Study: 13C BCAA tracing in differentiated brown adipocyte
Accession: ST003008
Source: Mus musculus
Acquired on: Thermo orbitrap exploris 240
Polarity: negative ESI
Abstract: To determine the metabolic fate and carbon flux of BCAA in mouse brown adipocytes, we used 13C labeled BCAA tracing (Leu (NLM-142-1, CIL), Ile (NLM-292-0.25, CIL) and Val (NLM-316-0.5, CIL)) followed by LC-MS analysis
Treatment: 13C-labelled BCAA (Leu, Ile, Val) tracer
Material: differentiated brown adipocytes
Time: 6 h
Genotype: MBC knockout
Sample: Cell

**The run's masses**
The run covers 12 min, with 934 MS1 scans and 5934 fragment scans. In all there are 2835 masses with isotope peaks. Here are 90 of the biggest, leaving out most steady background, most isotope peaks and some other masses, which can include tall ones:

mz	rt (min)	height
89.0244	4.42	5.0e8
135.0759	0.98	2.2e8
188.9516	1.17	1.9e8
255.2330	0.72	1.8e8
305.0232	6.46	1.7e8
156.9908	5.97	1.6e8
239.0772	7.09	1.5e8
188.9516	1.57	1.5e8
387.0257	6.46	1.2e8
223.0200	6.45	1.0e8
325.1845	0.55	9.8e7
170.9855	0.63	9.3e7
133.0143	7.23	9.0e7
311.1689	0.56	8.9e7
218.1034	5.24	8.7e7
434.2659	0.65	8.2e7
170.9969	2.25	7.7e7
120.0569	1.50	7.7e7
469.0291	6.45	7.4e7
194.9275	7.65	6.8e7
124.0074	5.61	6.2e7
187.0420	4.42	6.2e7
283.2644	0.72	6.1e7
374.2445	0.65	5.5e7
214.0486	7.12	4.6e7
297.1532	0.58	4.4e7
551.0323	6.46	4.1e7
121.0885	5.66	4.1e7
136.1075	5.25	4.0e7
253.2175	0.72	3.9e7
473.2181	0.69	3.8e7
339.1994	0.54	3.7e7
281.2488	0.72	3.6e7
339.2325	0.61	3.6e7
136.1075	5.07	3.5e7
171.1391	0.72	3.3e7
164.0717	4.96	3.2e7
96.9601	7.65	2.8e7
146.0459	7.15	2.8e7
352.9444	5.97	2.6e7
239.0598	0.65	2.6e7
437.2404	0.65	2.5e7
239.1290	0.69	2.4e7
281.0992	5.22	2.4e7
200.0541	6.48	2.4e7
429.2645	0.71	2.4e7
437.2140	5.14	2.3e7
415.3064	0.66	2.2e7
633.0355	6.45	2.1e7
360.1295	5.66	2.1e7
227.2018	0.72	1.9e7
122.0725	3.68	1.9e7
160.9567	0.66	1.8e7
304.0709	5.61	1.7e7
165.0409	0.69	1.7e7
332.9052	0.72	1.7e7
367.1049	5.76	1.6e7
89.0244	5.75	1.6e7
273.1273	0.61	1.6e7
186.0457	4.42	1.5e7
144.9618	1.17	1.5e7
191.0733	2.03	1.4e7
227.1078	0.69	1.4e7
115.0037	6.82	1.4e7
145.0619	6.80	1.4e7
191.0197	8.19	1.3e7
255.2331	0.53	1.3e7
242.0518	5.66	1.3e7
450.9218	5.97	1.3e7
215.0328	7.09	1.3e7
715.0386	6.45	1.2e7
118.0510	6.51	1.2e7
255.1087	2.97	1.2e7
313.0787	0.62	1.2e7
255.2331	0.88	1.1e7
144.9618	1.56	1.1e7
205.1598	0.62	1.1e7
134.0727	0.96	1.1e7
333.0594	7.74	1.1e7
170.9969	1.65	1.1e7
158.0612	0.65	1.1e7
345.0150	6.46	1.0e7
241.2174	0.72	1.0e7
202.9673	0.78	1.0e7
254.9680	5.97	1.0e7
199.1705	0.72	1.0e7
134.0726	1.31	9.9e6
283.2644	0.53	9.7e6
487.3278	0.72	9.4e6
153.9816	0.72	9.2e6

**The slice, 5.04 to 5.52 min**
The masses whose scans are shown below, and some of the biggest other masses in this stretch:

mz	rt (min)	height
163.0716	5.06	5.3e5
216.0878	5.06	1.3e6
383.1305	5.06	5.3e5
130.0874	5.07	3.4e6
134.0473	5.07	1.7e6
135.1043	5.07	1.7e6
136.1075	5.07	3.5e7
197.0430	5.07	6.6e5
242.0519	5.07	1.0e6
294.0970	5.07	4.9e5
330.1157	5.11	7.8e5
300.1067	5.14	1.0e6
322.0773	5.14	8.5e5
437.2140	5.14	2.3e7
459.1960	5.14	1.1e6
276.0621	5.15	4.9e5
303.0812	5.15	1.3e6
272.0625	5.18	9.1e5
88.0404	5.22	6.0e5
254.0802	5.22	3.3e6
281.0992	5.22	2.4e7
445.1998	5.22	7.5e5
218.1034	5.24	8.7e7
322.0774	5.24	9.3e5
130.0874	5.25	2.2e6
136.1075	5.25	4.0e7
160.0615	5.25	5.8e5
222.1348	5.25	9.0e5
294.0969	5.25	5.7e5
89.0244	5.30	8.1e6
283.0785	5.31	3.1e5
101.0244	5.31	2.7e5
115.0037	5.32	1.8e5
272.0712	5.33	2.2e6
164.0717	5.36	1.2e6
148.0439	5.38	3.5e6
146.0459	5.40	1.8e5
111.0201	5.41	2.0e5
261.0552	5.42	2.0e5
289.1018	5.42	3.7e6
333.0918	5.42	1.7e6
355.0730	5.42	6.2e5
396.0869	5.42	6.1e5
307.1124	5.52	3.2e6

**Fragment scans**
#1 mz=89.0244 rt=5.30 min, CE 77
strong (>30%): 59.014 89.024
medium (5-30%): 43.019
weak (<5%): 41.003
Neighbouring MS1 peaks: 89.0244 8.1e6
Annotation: Ion formula C3H5O3-; adduct and structure open. Possibly formed in the source. Estimated probability 1.00.
Annotated peaks:
89.024: precursor
59.014: C2H3O2- (loss of CH2O)
43.019: C2H3O- (loss of CH2O2)
41.003: C2HO- (loss of CH4O2)

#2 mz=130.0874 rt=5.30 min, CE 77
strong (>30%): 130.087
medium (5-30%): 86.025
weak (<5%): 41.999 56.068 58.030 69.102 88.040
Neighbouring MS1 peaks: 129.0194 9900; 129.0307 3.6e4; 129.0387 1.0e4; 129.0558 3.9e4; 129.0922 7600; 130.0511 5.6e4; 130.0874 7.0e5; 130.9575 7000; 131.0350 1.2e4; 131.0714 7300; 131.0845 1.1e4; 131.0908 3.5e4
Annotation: Ion formula C6H12NO2-; adduct and structure open. Estimated probability 1.00. Class: Carboxylic acids and derivatives. Possibly formed in the source.
Annotated peaks:
130.087: precursor
88.040: C3H6NO2- (loss of C3H6)
86.025: C3H4NO2- (loss of C3H8)
58.030: C2H4NO- (loss of C4H8O)
41.999: CNO- (loss of C5H12O)

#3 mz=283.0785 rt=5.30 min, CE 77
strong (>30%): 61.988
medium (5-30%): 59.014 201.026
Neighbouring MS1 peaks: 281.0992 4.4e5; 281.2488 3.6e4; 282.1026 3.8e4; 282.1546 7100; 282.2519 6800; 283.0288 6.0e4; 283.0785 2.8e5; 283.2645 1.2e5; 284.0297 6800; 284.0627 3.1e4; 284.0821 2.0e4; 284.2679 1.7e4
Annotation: Formula only (level 4): ion C8H15N2O9-; adduct uncertain.
Annotated peaks:
59.014: C2H3O2-

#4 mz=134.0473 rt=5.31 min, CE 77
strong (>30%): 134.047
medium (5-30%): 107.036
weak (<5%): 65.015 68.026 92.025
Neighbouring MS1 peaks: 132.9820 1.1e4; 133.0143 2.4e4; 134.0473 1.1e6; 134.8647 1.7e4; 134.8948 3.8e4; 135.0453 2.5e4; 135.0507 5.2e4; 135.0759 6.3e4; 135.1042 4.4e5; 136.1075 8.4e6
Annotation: Best structure, with high confidence: Adenine, Nc1nc[nH]c2ncnc1-2 (C5H5N5, [M-H]-). Estimated probability 0.95.
Annotated peaks:
134.047: precursor
107.036: C4H3N4- (loss of HCN)
92.025: C4H2N3- (loss of CH2N2)
65.015: C3HN2- (loss of C2H3N3)
Chance of each structure for C5H5N5 [M-H]-:
Adenine, Nc1nc[nH]c2ncnc1-2: 95%
not listed: 5%

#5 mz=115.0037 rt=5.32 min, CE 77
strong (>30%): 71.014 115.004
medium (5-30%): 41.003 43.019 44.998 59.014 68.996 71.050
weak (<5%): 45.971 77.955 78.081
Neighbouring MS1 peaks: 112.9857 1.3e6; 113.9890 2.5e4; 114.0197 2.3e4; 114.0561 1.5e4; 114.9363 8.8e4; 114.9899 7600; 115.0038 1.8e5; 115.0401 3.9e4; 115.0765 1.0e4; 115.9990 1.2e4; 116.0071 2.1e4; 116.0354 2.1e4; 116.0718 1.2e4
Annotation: Ion formula C4H3O4-; adduct and structure open. Estimated probability 1.00.
Annotated peaks:
115.004: precursor
71.014: C3H3O2- (loss of CO2)
59.014: C2H3O2- (loss of C2O2)
44.998: CHO2- (loss of C3H2O2)
43.019: C2H3O- (loss of C2O3)
41.003: C2HO- (loss of C2H2O3)

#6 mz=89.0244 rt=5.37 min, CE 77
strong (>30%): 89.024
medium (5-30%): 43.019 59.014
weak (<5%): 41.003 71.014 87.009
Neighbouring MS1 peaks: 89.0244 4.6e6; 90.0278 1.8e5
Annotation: Ion formula C3H5O3-; adduct and structure open. Estimated probability 1.00.
Annotated peaks:
89.024: precursor
71.014: C3H3O2- (loss of H2O)
59.014: C2H3O2- (loss of CH2O)
43.019: C2H3O- (loss of CH2O2)
41.003: C2HO- (loss of CH4O2)

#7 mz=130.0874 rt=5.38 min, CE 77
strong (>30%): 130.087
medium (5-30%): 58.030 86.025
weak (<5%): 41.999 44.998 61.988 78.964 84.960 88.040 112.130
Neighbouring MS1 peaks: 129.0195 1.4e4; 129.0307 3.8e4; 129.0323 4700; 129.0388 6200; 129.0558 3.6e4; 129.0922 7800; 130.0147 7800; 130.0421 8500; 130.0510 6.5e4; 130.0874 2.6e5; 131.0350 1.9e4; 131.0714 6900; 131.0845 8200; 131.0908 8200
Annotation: Ion formula C6H12NO2-; adduct and structure open. Estimated probability 1.00. Class: Carboxylic acids and derivatives. Possibly formed in the source.
Annotated peaks:
130.087: precursor
88.040: C3H6NO2- (loss of C3H6)
86.025: C3H4NO2- (loss of C3H8)
58.030: C2H4NO- (loss of C4H8O)
44.998: CHO2- (loss of C5H11N)
41.999: CNO- (loss of C5H12O)

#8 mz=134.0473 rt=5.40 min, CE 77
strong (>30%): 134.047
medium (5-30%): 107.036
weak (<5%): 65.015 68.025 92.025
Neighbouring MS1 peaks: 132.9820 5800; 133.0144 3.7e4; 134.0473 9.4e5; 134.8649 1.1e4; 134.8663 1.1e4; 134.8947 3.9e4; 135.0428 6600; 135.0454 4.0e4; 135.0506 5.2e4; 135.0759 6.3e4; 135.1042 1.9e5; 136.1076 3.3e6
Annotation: Best structure, with high confidence: Adenine, Nc1nc[nH]c2ncnc1-2 (C5H5N5, [M-H]-). Estimated probability 0.95.
Annotated peaks:
134.047: precursor
107.036: C4H3N4- (loss of HCN)
92.025: C4H2N3- (loss of CH2N2)
65.015: C3HN2- (loss of C2H3N3)
Chance of each structure for C5H5N5 [M-H]-:
Adenine, Nc1nc[nH]c2ncnc1-2: 95%
not listed: 5%

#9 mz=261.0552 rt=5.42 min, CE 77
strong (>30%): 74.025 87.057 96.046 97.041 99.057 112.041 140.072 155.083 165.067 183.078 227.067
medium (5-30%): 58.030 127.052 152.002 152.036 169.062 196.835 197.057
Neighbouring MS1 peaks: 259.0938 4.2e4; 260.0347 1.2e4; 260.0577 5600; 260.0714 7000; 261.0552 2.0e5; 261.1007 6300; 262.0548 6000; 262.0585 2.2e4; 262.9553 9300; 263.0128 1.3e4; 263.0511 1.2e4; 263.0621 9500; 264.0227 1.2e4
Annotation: C9H13N2O5S-; most likely C9H14N2O5S as [M-H]-. No structure assigned. Estimated probability 0.96. Class: Carboxylic acids and derivatives.
Annotated peaks:
227.067: C9H11N2O5- (loss of H2S)
197.057: C8H9N2O4- (loss of CH4OS)
183.078: C8H11N2O3- (loss of CH2O2S)
169.062: C7H9N2O3- (loss of C2H4O2S)
165.067: C8H9N2O2- (loss of CH4O3S)
155.083: C7H11N2O2- (loss of C2H2O3S)
152.036: C7H6NO3- (loss of C2H7NO2S)
152.002: C3H6NO4S- (loss of C6H7NO)
140.072: C7H10NO2- (loss of C2H3NO3S)
127.052: C5H7N2O2- (loss of C4H6O3S)
112.041: C5H6NO2- (loss of C4H7NO3S)
99.057: C4H7N2O- (loss of C5H6O4S)
97.041: C4H5N2O- (loss of C5H8O4S)
96.046: C5H6NO- (loss of C4H7NO4S)
87.057: C3H7N2O- (loss of C6H6O4S)
74.025: C2H4NO2- (loss of C7H9NO3S)
58.030: C2H4NO-
Chance of each structure for C9H14N2O5S [M-H]-:
O=CCCC(=O)NC(CS)C(=O)NCC(=O)O (in silico): 18%
not listed: 82%

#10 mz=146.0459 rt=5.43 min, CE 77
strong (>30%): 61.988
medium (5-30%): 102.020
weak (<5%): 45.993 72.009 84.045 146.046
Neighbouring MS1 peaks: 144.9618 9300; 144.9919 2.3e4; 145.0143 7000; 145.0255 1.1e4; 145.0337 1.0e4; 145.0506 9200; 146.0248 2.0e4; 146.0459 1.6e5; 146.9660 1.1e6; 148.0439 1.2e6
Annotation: Ion formula C5H8NO4-; adduct and structure open. Estimated probability 1.00.
Annotated peaks:
146.046: precursor
102.020: C3H4NO3- (loss of C2H4O)

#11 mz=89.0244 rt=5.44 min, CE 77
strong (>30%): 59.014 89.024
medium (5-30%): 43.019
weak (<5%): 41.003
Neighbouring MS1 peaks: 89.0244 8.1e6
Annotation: Ion formula C3H5O3-; adduct and structure open. Estimated probability 1.00.
Annotated peaks:
89.024: precursor
59.014: C2H3O2- (loss of CH2O)
43.019: C2H3O- (loss of CH2O2)
41.003: C2HO- (loss of CH4O2)

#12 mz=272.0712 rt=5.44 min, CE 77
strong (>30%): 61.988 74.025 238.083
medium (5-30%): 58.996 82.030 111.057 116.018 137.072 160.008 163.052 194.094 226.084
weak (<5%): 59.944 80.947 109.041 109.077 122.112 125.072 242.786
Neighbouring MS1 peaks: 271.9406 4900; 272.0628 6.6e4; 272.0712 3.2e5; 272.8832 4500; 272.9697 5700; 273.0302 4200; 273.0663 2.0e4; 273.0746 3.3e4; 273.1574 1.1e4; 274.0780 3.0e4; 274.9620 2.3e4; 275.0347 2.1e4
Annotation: Ion formula C10H14N3O4S-; adduct and structure open. Estimated probability 0.99. Class: Carboxylic acids and derivatives.
Annotated peaks:
238.083: C10H12N3O4- (loss of H2S)
226.084: C9H12N3O4- (loss of CH2S)
194.094: C9H12N3O2- (loss of CH2O2S)
163.052: C8H7N2O2- (loss of C2H7NO2S)
160.008: C5H6NO3S- (loss of C5H8N2O)
137.072: C7H9N2O- (loss of C3H5NO3S)
125.072: C6H9N2O- (loss of C4H5NO3S)
116.018: C4H6NOS- (loss of C6H8N2O3)
111.057: C5H7N2O- (loss of C5H7NO3S)
109.077: C6H9N2- (loss of C4H5NO4S)
82.030: C4H4NO- (loss of C6H10N2O3S)
74.025: C2H4NO2- (loss of C8H10N2O2S)
58.996: C2H3S-

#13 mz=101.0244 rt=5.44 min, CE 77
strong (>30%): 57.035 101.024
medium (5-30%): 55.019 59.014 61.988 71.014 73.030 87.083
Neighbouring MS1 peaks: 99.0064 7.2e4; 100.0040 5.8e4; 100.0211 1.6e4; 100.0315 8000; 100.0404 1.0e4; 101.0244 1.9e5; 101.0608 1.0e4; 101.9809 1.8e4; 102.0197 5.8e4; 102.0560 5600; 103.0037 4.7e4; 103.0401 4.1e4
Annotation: Ion formula C4H5O3-; adduct and structure open. Estimated probability 1.00.
Annotated peaks:
101.024: precursor
73.030: C3H5O2- (loss of CO)
71.014: C3H3O2- (loss of CH2O)
59.014: C2H3O2- (loss of C2H2O)
57.035: C3H5O- (loss of CO2)
55.019: C3H3O- (loss of CH2O2)

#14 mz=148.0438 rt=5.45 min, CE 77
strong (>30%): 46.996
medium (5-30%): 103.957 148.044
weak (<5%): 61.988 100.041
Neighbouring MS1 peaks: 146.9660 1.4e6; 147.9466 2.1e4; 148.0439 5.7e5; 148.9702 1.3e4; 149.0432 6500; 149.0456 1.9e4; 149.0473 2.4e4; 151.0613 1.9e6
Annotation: Best structure, with high confidence: Methionine, CSCCC(N)C(=O)O (C5H11NO2S, [M-H]-). Estimated probability 0.90. Class: Carboxylic acids and derivatives.
Annotated peaks:
148.044: precursor
46.996: CH3S- (loss of C4H7NO2)
Chance of each structure for C5H11NO2S [M-H]-:
Methionine, CSCCC(N)C(=O)O: 90%
not listed: 10%

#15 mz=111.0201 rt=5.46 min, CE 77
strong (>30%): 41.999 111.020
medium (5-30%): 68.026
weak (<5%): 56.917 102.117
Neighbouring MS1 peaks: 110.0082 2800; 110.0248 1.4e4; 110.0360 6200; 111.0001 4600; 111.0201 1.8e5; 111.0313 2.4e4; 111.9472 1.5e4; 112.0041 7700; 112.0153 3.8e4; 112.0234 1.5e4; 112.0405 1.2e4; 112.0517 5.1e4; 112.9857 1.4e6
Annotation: Ion formula C4H3N2O2-; adduct and structure open. Estimated probability 1.00.
Annotated peaks:
111.020: precursor
41.999: CNO- (loss of C3H3NO)
Chance of each structure for C4H4N2O2 [M-H]-:
Uracil, O=c1cc[nH]c(=O)[nH]1: 11%
not listed: 89%

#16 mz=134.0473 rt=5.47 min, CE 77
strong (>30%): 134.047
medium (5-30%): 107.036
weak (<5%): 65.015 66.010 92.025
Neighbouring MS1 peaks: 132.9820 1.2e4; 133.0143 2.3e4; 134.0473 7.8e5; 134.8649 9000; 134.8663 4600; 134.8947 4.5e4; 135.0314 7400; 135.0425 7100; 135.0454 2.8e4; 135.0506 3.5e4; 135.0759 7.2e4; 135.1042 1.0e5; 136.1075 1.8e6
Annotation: Ion formula C5H4N5-; adduct and structure open. Estimated probability 1.00.
Annotated peaks:
134.047: precursor
107.036: C4H3N4- (loss of HCN)
92.025: C4H2N3- (loss of CH2N2)
65.015: C3HN2- (loss of C2H3N3)

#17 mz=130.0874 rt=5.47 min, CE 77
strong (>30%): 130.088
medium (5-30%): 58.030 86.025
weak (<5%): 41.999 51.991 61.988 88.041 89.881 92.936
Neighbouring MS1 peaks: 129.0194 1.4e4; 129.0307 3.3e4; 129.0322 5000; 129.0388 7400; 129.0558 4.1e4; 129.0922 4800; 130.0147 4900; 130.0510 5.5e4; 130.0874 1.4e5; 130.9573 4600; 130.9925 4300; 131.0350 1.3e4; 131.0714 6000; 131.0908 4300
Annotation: Ion formula C6H12NO2-; adduct and structure open. Estimated probability 1.00. Class: Carboxylic acids and derivatives.
Annotated peaks:
130.088: precursor
88.041: C3H6NO2- (loss of C3H6)
86.025: C3H4NO2- (loss of C3H8)
58.030: C2H4NO- (loss of C4H8O)
41.999: CNO- (loss of C5H12O)

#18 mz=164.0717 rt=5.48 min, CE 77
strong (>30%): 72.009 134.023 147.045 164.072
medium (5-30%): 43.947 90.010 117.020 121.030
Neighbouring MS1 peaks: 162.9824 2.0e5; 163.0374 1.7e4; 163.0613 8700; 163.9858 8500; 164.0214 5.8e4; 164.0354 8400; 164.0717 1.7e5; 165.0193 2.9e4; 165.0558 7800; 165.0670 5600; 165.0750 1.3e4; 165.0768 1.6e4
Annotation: Ion formula C9H10NO2-; adduct and structure open. Estimated probability 1.00. Class: Carboxylic acids and derivatives. Possibly formed in the source.
Annotated peaks:
164.072: precursor
147.045: C9H7O2- (loss of NH3)
121.030: C7H5O2- (loss of C2H5N)
72.009: C2H2NO2- (loss of C7H8)

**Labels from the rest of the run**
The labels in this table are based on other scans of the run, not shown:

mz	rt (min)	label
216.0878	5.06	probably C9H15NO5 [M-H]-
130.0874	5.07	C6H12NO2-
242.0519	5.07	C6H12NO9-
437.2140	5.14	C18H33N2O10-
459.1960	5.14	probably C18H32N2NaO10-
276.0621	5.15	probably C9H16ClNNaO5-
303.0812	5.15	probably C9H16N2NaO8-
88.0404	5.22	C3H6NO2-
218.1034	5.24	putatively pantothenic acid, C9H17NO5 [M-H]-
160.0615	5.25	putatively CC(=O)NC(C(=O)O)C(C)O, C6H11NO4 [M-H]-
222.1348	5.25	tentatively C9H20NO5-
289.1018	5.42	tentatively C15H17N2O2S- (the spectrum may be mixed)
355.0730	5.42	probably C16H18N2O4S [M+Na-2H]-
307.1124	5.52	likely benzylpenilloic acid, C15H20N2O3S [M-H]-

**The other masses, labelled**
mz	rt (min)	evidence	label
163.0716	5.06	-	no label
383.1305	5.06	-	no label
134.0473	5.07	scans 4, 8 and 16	Adenine, C5H5N5 [M-H]-
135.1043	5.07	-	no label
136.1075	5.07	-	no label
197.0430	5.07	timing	probably [M+NO3]- of the molecule that gives 134.0473 (Adenine)
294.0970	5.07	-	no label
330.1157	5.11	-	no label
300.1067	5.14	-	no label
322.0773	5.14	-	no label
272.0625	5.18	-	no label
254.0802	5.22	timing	probably [M+Cl]- of the molecule that gives 218.1034 (putatively pantothenic acid)
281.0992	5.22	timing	probably [M+NO3]- of the molecule that gives 218.1034 (putatively pantothenic acid)
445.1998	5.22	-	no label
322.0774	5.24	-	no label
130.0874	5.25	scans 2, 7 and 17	C6H12NO2-
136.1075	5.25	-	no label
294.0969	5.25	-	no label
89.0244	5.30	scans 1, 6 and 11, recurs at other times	C3H5O3- (perhaps background, or a peak's tail)
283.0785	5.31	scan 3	C8H15N2O9-
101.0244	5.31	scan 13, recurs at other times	C4H5O3- (perhaps background, or a peak's tail)
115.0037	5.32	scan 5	C4H3O4-
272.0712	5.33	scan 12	C10H14N3O4S-
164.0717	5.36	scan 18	C9H10NO2-
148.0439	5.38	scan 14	Methionine, C5H11NO2S [M-H]-
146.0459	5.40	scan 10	C5H8NO4-
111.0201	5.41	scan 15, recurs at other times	C4H3N2O2- (perhaps background, or a peak's tail)
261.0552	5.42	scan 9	probably C9H14N2O5S [M-H]-
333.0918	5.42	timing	probably [M-H]- of the molecule that gives 355.0730 (C16H18N2O4S)
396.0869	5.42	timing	probably [M+NO3]- of the molecule that gives 355.0730 (C16H18N2O4S)

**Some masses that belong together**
- At 5.07 min, 2 masses probably come from one molecule, Adenine (C5H5N5): 134.0473 [M-H]- and 197.0430 [M+NO3]-.
- At 5.24 min, 3 masses probably come from one molecule, putatively pantothenic acid (C9H17NO5): 218.1034 [M-H]-, 254.0802 [M+Cl]- and 281.0992 [M+NO3]-.
- At 5.42 min, 3 masses probably come from one molecule, C16H18N2O4S: 355.0730 [M+Na-2H]-, 333.0918 [M-H]- and 396.0869 [M+NO3]-.